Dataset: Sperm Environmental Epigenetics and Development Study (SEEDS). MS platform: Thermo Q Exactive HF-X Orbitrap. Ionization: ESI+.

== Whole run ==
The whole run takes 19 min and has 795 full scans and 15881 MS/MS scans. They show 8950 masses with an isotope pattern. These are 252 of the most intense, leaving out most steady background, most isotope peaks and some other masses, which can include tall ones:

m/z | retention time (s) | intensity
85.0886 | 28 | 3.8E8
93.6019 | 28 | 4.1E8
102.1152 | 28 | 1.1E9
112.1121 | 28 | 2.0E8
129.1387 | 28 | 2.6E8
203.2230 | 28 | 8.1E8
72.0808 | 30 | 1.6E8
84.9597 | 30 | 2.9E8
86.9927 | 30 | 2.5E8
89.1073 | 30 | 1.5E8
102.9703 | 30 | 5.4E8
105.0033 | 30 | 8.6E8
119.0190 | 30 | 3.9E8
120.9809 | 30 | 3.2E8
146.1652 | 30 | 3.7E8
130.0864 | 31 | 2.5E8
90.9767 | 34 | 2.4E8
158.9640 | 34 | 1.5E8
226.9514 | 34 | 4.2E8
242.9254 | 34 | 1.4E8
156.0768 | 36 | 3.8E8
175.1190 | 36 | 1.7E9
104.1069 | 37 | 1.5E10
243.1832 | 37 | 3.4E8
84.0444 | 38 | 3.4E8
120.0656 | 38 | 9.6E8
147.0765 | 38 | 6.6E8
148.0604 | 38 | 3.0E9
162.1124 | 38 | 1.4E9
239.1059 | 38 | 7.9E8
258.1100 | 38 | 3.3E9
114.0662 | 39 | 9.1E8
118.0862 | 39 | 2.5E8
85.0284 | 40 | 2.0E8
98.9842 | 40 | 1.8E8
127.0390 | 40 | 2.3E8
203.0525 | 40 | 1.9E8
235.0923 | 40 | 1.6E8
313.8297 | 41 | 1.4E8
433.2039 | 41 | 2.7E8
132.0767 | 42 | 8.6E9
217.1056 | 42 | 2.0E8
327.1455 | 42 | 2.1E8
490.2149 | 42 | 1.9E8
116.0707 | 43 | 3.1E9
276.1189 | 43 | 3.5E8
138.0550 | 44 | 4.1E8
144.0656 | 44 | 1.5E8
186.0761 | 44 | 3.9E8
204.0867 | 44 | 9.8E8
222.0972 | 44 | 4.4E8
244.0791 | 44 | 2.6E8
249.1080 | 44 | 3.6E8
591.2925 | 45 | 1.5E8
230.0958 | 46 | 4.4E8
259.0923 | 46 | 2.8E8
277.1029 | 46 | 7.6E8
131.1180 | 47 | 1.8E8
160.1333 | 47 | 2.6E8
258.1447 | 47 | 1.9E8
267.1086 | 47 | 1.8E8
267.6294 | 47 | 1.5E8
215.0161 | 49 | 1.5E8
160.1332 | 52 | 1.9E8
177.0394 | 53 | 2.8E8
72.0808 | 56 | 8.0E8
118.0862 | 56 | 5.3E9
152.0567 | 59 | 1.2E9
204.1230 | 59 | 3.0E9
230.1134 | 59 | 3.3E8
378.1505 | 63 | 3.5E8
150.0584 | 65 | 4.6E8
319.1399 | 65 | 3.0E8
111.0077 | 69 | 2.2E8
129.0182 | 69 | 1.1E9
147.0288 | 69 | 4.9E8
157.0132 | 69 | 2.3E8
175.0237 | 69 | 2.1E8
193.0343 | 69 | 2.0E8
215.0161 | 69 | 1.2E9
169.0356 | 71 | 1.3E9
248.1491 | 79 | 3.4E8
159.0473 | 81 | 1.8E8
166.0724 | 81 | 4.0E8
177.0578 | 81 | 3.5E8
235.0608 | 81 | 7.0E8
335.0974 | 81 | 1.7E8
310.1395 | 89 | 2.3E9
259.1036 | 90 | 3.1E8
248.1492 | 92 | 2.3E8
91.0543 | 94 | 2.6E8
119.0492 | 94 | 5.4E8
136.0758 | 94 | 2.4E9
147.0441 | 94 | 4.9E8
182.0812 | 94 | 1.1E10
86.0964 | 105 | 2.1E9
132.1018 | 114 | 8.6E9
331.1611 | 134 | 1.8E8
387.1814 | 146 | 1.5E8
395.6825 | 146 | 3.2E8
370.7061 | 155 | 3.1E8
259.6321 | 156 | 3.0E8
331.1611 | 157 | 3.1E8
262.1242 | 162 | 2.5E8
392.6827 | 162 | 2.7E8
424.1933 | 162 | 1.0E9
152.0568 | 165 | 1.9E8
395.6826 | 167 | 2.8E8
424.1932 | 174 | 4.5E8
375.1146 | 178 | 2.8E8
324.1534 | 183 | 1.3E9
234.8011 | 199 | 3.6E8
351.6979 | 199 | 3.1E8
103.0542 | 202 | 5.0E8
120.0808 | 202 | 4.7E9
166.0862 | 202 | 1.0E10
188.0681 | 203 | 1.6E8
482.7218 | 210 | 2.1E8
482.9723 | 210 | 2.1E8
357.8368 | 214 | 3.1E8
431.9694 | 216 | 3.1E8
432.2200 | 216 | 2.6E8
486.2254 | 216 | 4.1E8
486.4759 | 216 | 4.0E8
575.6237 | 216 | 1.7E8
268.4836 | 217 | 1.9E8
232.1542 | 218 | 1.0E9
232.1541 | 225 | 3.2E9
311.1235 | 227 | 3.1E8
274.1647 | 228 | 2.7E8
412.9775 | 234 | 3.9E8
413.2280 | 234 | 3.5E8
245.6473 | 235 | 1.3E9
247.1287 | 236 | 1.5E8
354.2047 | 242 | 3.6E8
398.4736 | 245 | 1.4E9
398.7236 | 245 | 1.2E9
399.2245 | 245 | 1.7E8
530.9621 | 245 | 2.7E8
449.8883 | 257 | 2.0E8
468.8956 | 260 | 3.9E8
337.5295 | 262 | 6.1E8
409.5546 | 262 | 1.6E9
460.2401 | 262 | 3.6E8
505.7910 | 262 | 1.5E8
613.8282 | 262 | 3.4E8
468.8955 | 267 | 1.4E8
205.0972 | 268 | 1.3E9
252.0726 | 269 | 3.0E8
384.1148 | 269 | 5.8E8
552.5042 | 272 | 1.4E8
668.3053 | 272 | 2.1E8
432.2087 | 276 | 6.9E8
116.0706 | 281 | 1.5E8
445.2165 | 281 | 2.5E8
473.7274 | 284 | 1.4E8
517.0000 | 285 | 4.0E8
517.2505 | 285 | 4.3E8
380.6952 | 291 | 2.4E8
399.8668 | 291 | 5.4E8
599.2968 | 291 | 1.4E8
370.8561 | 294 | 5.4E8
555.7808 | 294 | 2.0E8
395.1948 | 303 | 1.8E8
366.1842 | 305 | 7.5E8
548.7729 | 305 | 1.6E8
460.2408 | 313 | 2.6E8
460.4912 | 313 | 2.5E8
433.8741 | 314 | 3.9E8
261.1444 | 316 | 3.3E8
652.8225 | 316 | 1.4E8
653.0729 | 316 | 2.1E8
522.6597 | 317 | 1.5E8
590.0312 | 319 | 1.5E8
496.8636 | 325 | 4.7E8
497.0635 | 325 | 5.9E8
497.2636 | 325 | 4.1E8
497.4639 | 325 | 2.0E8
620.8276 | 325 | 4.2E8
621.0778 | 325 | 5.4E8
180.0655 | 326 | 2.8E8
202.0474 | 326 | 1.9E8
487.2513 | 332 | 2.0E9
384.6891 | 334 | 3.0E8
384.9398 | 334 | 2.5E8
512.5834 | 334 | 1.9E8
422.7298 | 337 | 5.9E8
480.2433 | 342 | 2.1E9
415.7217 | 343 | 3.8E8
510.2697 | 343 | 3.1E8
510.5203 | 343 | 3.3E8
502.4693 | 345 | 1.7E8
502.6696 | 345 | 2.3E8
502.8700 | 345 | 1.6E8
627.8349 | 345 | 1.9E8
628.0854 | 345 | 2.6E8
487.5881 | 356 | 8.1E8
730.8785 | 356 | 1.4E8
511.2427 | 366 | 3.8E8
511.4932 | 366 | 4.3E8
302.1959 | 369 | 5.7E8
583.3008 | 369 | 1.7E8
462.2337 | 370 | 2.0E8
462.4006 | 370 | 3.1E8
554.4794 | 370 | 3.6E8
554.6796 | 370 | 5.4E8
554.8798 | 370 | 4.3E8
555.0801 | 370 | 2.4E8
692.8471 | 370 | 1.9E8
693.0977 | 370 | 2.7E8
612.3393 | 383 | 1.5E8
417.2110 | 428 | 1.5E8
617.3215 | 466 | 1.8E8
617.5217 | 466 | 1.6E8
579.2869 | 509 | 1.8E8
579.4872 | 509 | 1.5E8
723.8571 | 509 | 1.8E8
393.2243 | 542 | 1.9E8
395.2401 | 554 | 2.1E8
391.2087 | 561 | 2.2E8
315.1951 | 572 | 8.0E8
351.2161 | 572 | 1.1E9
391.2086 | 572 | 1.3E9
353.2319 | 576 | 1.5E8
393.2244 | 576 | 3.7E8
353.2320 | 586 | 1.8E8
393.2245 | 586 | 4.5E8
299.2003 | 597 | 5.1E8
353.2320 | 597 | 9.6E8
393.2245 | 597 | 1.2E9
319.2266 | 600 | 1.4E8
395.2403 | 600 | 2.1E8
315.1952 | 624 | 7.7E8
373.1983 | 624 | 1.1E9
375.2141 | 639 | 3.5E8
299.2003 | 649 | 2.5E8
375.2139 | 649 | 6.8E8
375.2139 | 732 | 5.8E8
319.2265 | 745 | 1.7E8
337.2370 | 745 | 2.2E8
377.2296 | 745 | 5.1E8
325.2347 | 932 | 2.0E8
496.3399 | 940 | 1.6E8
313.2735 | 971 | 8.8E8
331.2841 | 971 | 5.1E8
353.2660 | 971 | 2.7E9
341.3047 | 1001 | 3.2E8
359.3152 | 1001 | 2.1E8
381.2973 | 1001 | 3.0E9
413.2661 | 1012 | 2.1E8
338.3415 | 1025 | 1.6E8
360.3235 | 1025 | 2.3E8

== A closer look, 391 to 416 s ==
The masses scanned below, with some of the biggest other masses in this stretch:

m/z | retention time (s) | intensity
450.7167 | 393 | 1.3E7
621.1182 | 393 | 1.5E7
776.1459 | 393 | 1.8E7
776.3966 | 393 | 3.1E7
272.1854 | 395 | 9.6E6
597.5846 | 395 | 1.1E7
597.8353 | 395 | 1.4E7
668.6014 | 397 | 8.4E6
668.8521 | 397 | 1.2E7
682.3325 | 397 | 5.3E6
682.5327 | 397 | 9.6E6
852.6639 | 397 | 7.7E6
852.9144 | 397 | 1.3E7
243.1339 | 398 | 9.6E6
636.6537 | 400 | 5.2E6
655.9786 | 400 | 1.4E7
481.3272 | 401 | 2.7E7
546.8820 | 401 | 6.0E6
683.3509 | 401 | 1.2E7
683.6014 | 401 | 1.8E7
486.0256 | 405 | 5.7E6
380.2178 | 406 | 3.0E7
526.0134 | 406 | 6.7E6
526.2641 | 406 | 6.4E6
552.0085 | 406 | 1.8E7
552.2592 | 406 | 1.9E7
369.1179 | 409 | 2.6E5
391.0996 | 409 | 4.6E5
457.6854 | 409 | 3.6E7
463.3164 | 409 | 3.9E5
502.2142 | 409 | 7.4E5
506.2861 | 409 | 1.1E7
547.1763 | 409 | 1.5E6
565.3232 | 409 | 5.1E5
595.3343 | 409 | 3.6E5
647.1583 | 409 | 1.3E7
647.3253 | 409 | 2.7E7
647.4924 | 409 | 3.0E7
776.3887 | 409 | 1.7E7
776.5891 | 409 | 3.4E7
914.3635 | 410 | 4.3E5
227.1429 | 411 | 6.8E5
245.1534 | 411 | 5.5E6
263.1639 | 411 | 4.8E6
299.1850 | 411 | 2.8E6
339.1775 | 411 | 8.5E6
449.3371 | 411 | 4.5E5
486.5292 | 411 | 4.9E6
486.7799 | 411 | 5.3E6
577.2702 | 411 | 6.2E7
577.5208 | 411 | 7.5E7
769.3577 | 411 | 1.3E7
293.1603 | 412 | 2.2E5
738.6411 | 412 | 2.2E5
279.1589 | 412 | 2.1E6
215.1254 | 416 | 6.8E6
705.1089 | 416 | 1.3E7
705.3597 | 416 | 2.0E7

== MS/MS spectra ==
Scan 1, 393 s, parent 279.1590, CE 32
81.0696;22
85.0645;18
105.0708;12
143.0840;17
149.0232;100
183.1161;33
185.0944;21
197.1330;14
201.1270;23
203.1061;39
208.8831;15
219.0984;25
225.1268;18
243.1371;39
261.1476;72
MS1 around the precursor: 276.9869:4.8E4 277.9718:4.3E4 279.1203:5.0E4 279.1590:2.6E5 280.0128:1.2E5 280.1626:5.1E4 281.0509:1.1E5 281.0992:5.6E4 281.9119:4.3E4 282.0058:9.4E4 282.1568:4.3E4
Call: Mass differences fit H2O to 261.1476, 2 H2O to 243.1371, 3 H2O to 225.1268. Small ions: 85.0645 C5H9O+, 81.0696 C6H9+. No confident formula. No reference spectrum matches.

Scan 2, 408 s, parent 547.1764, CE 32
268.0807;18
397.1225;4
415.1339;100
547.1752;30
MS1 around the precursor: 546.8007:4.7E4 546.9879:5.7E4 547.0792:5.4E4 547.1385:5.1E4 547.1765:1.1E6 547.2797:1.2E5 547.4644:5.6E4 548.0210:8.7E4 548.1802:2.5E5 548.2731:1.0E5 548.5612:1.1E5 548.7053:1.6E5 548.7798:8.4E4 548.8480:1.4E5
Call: Tentative composition C21H28N6NaO10+. Estimated probability 0.69. Class: Purine nucleosides.
Chance of each structure for C21H28N6O10 [M+Na]+: COC(=O)NC(C(=O)OC)C(O)Cc1c(C)nc2n(C)c3c(ncn3C3OC(CO)C(O)C3O)c(=O)n12 0.47; other 0.53
Peak formulas, by exact mass: 415.1339 C16H20N6NaO6+; 547.1752 C21H28N6NaO10+ (precursor)

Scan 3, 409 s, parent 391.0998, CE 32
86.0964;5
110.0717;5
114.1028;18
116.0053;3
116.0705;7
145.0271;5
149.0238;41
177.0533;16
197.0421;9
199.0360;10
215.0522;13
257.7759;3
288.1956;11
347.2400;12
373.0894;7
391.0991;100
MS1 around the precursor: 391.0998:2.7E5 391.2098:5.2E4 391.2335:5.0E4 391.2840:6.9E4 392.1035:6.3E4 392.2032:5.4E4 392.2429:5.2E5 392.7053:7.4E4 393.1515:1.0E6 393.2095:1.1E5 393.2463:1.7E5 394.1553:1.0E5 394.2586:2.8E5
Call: Mass differences fit H2O to 373.0894. Small ions: 116.0705 C5H10NO2+, 114.1028 C5H12N3+, 110.0717 C5H8N3+, 86.0964 C5H12N+. No confident formula. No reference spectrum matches.

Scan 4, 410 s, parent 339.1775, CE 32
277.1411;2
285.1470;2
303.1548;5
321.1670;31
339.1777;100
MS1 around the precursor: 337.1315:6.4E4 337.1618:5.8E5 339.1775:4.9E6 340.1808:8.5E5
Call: Composition C16H28NaO6+; not identified further. Estimated probability 0.95.
Chance of each structure for C16H28O6 [M+Na]+: CC(O)CCCC(O)C=CC1C(O)CC(O)C1CCC(=O)O 0.20; 2,3,4,5-tetranor-thromboxane B1, CCCCCC(O)C=CC1OC(O)CC(O)C1CCC(=O)O 0.09; other 0.71
Peak formulas, by exact mass: 277.1411 C14H22NaO4+ (C2H6O2 lost); 321.1670 C16H26NaO5+ (H2O lost); 339.1777 C16H28NaO6+ (precursor)

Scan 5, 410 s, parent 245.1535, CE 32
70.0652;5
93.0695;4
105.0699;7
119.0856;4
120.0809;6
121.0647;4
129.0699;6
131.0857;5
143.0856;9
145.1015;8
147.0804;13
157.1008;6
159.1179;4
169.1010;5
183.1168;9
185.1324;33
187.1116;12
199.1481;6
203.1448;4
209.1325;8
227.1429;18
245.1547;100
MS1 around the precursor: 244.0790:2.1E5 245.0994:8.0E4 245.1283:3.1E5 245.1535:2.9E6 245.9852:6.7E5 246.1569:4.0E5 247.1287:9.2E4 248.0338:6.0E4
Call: Mass differences fit H2O to 227.1429, 2 H2O to 209.1325, CH2O2 to 199.1481, C2H4O2 to 185.1324. Small ions: 169.1010 C13H13+, 157.1008 C12H13+, 145.1015 C11H13+, 143.0856 C11H11+, 131.0857 C10H11+, 129.0699 C10H9+, 121.0647 C8H9O+, 119.0856 C9H11+, 105.0699 C8H9+, 93.0695 C7H9+, 70.0652 C4H8N+. No confident formula. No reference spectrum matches.

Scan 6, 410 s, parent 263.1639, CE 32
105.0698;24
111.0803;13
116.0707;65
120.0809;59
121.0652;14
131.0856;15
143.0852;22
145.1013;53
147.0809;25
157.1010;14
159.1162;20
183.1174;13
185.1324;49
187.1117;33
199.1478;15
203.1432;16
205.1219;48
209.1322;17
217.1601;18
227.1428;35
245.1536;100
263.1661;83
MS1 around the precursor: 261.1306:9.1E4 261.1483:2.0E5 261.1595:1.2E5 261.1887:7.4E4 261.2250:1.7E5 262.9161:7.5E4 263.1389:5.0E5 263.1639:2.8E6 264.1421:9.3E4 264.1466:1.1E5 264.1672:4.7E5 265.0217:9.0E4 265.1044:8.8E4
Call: Mass differences fit H2O to 245.1536, 2 H2O to 227.1428, 3 H2O to 209.1322, C2H4O2 to 203.1432. Small ions: 157.1010 C12H13+, 145.1013 C11H13+, 143.0852 C11H11+, 131.0856 C10H11+, 121.0652 C8H9O+, 111.0803 C7H11O+, 105.0698 C8H9+. No confident formula. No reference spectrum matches.

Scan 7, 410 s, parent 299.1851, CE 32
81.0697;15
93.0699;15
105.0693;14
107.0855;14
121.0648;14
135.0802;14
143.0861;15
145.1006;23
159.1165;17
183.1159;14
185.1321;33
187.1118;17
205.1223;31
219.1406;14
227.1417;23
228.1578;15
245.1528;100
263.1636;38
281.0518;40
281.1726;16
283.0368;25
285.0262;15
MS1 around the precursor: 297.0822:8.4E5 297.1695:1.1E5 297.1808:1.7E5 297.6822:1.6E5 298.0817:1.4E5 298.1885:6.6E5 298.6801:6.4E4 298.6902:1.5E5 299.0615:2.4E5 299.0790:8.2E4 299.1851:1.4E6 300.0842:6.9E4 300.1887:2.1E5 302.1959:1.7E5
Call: Ion C16H27O5+, likely [M+H]+ of C16H26O5; structure open. Estimated probability 0.75.
Peak formulas, by exact mass: 81.0697 C6H9+; 93.0699 C7H9+; 105.0693 C8H9+; 107.0855 C8H11+; 121.0648 C8H9O+; 135.0802 C9H11O+; 143.0861 C11H11+; 145.1006 C11H13+; 159.1165 C12H15+; 185.1321 C14H17+; 187.1118 C13H15O+; 205.1223 C13H17O2+; 245.1528 C16H21O2+ (3 H2O lost); 263.1636 C16H23O3+ (2 H2O lost)

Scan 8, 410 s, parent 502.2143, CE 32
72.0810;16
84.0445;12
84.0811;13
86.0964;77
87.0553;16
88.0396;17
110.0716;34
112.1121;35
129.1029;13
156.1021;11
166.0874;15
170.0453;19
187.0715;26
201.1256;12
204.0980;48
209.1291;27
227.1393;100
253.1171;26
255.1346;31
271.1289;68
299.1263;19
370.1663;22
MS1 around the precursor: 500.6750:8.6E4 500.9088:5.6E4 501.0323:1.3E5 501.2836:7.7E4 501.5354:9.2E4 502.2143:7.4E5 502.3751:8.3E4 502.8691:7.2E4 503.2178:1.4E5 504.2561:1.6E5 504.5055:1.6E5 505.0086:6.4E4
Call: Ion C20H32N5O10+, likely [M+H]+ of C20H31N5O10; structure open. Estimated probability 0.81.
Peak formulas, by exact mass: 72.0810 C4H10N+; 84.0445 C4H6NO+; 84.0811 C5H10N+; 86.0964 C5H12N+; 87.0553 C3H7N2O+; 88.0396 C3H6NO2+; 110.0716 C5H8N3+; 112.1121 C7H14N+; 129.1029 C6H13N2O+; 156.1021 C8H14NO2+; 187.0715 C7H11N2O4+; 201.1256 C12H15N3+•; 204.0980 C7H14N3O4+; 209.1291 C11H17N2O2+; 227.1393 C11H19N2O3+; 253.1171 C10H15N5O3+•; 255.1346 C12H19N2O4+; 271.1289 C12H19N2O5+

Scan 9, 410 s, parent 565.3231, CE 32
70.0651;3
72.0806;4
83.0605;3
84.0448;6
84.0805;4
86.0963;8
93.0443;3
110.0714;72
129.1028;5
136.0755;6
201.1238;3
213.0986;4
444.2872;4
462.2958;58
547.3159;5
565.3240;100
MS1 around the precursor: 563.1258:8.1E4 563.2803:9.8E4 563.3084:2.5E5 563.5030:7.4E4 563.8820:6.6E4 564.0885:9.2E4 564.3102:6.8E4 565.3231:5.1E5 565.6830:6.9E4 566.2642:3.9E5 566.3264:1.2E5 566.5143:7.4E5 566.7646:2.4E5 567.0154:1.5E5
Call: Candidate ion formulas, none certain: C28H45N4O8+ 0.67. Top candidate: [M+H]+ of C28H44N4O8. Assuming C28H45N4O8+: assigned ions: 462.2958 C25H40N3O5+, 213.0986 C8H13N4O3+, 136.0755 C8H10NO+, 129.1028 C6H13N2O+, 110.0714 C5H8N3+, 86.0963 C5H12N+, 84.0805 C5H10N+, 84.0448 C4H6NO+, 83.0605 C4H7N2+, 72.0806 C4H10N+. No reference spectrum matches.

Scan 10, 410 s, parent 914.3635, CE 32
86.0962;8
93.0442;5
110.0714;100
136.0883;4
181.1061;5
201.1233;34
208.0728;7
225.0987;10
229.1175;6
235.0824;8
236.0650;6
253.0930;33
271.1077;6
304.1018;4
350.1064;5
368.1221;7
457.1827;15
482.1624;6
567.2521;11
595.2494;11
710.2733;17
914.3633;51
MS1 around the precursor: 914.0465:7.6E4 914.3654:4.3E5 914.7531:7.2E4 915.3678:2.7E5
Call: Small ions: 110.0714 C5H8N3+, 86.0962 C5H12N+. Commonly read as 110.0714 (histidine immonium), though other structures fit. No confident formula. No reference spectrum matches.

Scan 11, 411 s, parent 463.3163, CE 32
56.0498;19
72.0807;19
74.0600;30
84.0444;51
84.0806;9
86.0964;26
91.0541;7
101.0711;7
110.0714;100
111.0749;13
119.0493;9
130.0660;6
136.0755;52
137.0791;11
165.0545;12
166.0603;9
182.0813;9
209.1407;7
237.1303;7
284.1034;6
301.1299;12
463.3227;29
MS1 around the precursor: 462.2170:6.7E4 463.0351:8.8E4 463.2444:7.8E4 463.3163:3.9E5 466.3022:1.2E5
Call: Tentative composition C26H43N2O5+. This scan alone may not settle the call. Estimated probability 0.79.
Peak formulas, by exact mass: 56.0498 C3H6N+; 72.0807 C4H10N+; 74.0600 C3H8NO+; 84.0444 C4H6NO+; 84.0806 C5H10N+; 86.0964 C5H12N+; 91.0541 C7H7+; 101.0711 C4H9N2O+; 119.0493 C8H7O+; 130.0660 C9H8N+; 136.0755 C8H10NO+; 165.0545 C9H9O3+; 182.0813 C9H12NO3+

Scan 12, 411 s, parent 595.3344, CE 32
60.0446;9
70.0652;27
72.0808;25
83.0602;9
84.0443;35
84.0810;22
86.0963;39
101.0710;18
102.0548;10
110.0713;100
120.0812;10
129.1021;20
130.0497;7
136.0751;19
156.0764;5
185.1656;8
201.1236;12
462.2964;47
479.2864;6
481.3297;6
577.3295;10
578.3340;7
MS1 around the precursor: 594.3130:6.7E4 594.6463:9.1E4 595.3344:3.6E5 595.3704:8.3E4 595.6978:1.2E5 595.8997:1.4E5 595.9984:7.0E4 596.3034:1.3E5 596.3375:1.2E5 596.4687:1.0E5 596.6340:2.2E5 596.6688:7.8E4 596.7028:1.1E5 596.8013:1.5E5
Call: Small ions: 130.0497 C5H8NO3+, 129.1021 C6H13N2O+, 120.0812 C8H10N+, 110.0713 C5H8N3+, 102.0548 C4H8NO2+, 101.0710 C4H9N2O+, 86.0963 C5H12N+, 84.0810 C5H10N+, 84.0443 C4H6NO+, 83.0602 C4H7N2+, 72.0808 C4H10N+, 70.0652 C4H8N+, 60.0446 C2H6NO+. Commonly read as 110.0713 (histidine immonium), 86.0963 (leucine or isoleucine immonium), 84.0810 (lysine or pipecolate immonium), though other structures fit. No confident formula. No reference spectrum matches. The spectrum may be mixed.

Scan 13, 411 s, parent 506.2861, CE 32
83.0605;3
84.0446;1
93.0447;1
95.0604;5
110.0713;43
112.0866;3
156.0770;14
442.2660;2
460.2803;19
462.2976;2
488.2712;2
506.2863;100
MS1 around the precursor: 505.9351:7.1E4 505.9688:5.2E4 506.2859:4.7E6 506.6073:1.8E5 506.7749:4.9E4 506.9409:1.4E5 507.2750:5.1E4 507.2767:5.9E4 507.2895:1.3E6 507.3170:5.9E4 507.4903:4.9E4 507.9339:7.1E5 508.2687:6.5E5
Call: Ion C26H40N3O7+, likely [M+H]+ of C26H39N3O7; structure open. Estimated probability 0.86.
Peak formulas, by exact mass: 83.0605 C4H7N2+; 95.0604 C5H7N2+; 110.0713 C5H8N3+; 112.0866 C5H10N3+; 156.0770 C6H10N3O2+; 460.2803 C25H38N3O5+ (CH2O2 lost); 462.2976 C25H40N3O5+ (CO2 lost); 506.2863 C26H40N3O7+ (precursor)

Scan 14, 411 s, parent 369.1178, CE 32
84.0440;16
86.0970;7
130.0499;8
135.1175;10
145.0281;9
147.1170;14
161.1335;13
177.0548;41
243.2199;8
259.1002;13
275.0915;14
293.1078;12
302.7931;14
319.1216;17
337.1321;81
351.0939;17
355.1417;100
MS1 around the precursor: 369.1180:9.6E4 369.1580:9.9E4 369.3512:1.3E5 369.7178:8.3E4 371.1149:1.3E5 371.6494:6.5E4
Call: Small ions: 147.1170 C11H15+, 130.0499 C5H8NO3+, 86.0970 C5H12N+, 84.0440 C4H6NO+. Commonly read as 84.0440 (glutamate or glutamine fragment), though other structures fit. No confident formula. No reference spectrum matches. The spectrum may be mixed.

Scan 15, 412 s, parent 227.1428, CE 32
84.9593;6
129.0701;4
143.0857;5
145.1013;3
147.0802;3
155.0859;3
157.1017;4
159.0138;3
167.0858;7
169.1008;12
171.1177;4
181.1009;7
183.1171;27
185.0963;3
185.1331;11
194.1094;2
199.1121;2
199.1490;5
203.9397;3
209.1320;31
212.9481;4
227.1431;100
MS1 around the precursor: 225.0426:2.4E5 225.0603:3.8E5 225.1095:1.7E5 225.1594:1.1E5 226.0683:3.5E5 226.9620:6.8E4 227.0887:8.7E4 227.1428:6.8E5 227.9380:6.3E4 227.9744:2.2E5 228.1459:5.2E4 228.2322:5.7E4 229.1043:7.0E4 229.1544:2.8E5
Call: Composition C16H19O+; not identified further. Estimated probability 1.00.
Peak formulas, by exact mass: 129.0701 C10H9+ (C6H10O lost); 143.0857 C11H11+ (C5H8O lost); 145.1013 C11H13+ (C5H6O lost); 147.0802 C10H11O+ (C6H8 lost); 155.0859 C12H11+ (C4H8O lost); 157.1017 C12H13+ (C4H6O lost); 167.0858 C13H11+ (C3H8O lost); 169.1008 C13H13+ (C3H6O lost); 171.1177 C13H15+ (C3H4O lost); 181.1009 C14H13+ (C2H6O lost); 183.1171 C14H15+ (C2H4O lost); 185.0963 C13H13O+ (C3H6 lost); 185.1331 C14H17+ (C2H2O lost); 199.1121 C14H15O+ (C2H4 lost); 199.1490 C15H19+ (CO lost); 209.1320 C16H17+ (H2O lost); 227.1431 C16H19O+ (precursor)

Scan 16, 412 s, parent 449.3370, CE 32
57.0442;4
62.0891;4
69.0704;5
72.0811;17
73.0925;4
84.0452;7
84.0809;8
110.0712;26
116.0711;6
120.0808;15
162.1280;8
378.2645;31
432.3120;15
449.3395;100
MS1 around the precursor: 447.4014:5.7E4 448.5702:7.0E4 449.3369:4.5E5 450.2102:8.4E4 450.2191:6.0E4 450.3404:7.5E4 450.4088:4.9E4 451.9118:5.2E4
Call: Small ions: 162.1280 C11H16N+, 120.0808 C8H10N+, 116.0711 C5H10NO2+, 110.0712 C5H8N3+, 84.0809 C5H10N+, 72.0811 C4H10N+, 69.0704 C5H9+, 57.0442 C2H5N2+. Commonly read as 120.0808 (phenylalanine immonium), 110.0712 (histidine immonium), 84.0809 (lysine or pipecolate immonium), though other structures fit. No confident formula. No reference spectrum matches.

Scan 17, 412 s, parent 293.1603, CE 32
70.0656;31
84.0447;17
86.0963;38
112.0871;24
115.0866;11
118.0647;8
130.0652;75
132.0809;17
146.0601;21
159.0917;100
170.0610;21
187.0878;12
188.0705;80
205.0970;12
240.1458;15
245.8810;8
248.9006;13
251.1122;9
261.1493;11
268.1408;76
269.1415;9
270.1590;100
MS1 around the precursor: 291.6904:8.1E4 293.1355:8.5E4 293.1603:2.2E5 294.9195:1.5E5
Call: Tentative composition C14H21N4O3+. Estimated probability 0.64.
Chance of each structure for C14H17N3O3 [M+NH4]+: Alanyl-tryptophan, CC(N)C(=O)NC(Cc1c[nH]c2ccccc12)C(=O)O 0.34; other 0.66
Peak formulas, by exact mass: 70.0656 C4H8N+; 84.0447 C4H6NO+; 86.0963 C5H12N+; 112.0871 C5H10N3+; 115.0866 C5H11N2O+; 118.0647 C8H8N+; 130.0652 C9H8N+; 132.0809 C9H10N+; 146.0601 C9H8NO+; 159.0917 C10H11N2+; 170.0610 C11H8NO+; 188.0705 C11H10NO2+; 205.0970 C11H13N2O2+ (C3H8N2O lost)

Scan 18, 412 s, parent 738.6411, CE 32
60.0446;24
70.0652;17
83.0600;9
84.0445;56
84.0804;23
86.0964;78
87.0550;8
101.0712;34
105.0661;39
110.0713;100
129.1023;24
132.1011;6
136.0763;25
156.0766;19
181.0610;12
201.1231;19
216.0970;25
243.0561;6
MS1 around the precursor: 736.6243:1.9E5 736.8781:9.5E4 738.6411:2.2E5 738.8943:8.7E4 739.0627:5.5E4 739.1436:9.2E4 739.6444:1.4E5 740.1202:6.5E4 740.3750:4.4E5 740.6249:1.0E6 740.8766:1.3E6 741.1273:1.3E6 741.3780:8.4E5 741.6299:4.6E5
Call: Small ions: 156.0766 C6H10N3O2+, 136.0763 C8H10NO+, 129.1023 C6H13N2O+, 110.0713 C5H8N3+, 105.0661 C3H9N2O2+, 101.0712 C4H9N2O+, 87.0550 C3H7N2O+, 86.0964 C5H12N+, 84.0804 C5H10N+, 84.0445 C4H6NO+, 83.0600 C4H7N2+, 70.0652 C4H8N+, 60.0446 C2H6NO+. Commonly read as 136.0763 (tyrosine immonium), 110.0713 (histidine immonium), 86.0964 (leucine or isoleucine immonium), though other structures fit. No confident formula. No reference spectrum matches. The spectrum may be mixed.

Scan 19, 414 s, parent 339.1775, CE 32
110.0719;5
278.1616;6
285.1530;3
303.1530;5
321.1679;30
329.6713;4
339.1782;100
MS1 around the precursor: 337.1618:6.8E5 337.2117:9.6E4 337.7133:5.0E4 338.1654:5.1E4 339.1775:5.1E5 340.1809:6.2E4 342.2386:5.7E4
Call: Mass differences fit H2O to 321.1679. No confident formula. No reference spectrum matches.

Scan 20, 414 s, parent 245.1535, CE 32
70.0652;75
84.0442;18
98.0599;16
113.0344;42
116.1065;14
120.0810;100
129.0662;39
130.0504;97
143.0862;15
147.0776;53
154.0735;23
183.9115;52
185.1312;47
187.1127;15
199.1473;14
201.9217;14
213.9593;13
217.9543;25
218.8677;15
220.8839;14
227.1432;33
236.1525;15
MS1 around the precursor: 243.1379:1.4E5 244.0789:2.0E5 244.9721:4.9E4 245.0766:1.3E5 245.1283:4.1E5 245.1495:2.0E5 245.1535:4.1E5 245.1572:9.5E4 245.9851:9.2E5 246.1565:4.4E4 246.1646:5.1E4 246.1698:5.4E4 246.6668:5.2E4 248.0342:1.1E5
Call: Mass differences fit H2O to 227.1432. Small ions: 143.0862 C11H11+, 70.0652 C4H8N+. Commonly read as 70.0652 (proline immonium), though other structures fit. No confident formula. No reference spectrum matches. The spectrum may be mixed.

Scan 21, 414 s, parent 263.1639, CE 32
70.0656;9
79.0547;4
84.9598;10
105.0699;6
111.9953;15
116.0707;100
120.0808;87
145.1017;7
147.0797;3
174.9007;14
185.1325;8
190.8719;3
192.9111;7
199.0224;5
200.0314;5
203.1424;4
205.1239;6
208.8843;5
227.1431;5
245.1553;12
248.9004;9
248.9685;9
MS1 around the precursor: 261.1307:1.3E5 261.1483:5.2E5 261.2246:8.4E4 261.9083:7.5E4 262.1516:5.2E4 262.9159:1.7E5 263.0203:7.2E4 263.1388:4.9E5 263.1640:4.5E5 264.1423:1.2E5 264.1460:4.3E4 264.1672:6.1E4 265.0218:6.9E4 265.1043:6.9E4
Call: Comes out with scan 7, and together they fit one molecule, C16H26O5, as [M+H]+ there and [M+H-2H2O]+ here. From this scan alone: Small ions: 145.1017 C11H13+, 105.0699 C8H9+, 70.0656 C4H8N+. No confident formula. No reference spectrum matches. The spectrum may be mixed.

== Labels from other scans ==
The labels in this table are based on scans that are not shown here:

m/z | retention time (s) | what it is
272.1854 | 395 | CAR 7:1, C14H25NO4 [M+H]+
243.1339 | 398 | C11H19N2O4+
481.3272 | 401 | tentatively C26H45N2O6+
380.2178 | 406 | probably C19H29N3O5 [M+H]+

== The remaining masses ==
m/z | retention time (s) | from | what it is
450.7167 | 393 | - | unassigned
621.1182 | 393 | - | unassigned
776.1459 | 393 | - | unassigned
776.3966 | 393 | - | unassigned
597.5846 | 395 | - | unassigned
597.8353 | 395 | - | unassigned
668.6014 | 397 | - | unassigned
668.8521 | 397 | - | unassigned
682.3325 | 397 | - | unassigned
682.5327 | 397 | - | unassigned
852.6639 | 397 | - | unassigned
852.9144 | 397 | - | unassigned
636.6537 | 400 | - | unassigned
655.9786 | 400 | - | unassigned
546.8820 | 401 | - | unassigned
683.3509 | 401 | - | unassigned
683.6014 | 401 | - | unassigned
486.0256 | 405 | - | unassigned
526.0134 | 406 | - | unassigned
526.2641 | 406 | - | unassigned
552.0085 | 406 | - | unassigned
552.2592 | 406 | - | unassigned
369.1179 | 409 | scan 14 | unassigned
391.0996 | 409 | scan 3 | unassigned
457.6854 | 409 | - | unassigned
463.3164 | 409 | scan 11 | tentatively C26H43N2O5+
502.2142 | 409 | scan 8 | probably C20H31N5O10 [M+H]+
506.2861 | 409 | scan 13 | probably C26H39N3O7 [M+H]+
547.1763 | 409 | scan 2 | tentatively C21H28N6NaO10+
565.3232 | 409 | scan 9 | unassigned
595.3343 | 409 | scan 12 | unassigned
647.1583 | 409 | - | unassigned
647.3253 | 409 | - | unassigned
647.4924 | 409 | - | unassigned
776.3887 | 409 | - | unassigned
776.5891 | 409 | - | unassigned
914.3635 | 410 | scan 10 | unassigned
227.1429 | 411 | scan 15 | C16H19O+
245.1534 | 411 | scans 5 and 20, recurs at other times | unassigned (perhaps background, or a peak's tail)
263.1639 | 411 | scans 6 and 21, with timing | probably [M+H-2H2O]+ of the molecule that gives 299.1850 (C16H26O5)
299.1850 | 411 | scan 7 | probably C16H26O5 [M+H]+
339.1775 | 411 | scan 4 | C16H28NaO6+
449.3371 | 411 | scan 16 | unassigned
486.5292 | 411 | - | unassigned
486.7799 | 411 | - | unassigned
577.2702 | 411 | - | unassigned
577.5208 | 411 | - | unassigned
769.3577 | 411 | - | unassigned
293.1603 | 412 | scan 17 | tentatively C14H21N4O3+
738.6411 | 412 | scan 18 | unassigned
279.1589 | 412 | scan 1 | unassigned
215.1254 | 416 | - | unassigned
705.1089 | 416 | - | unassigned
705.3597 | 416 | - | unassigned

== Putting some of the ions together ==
- At 411 s, 2 masses probably come from one molecule, C16H26O5: 299.1850 [M+H]+ and 263.1639 [M+H-2H2O]+.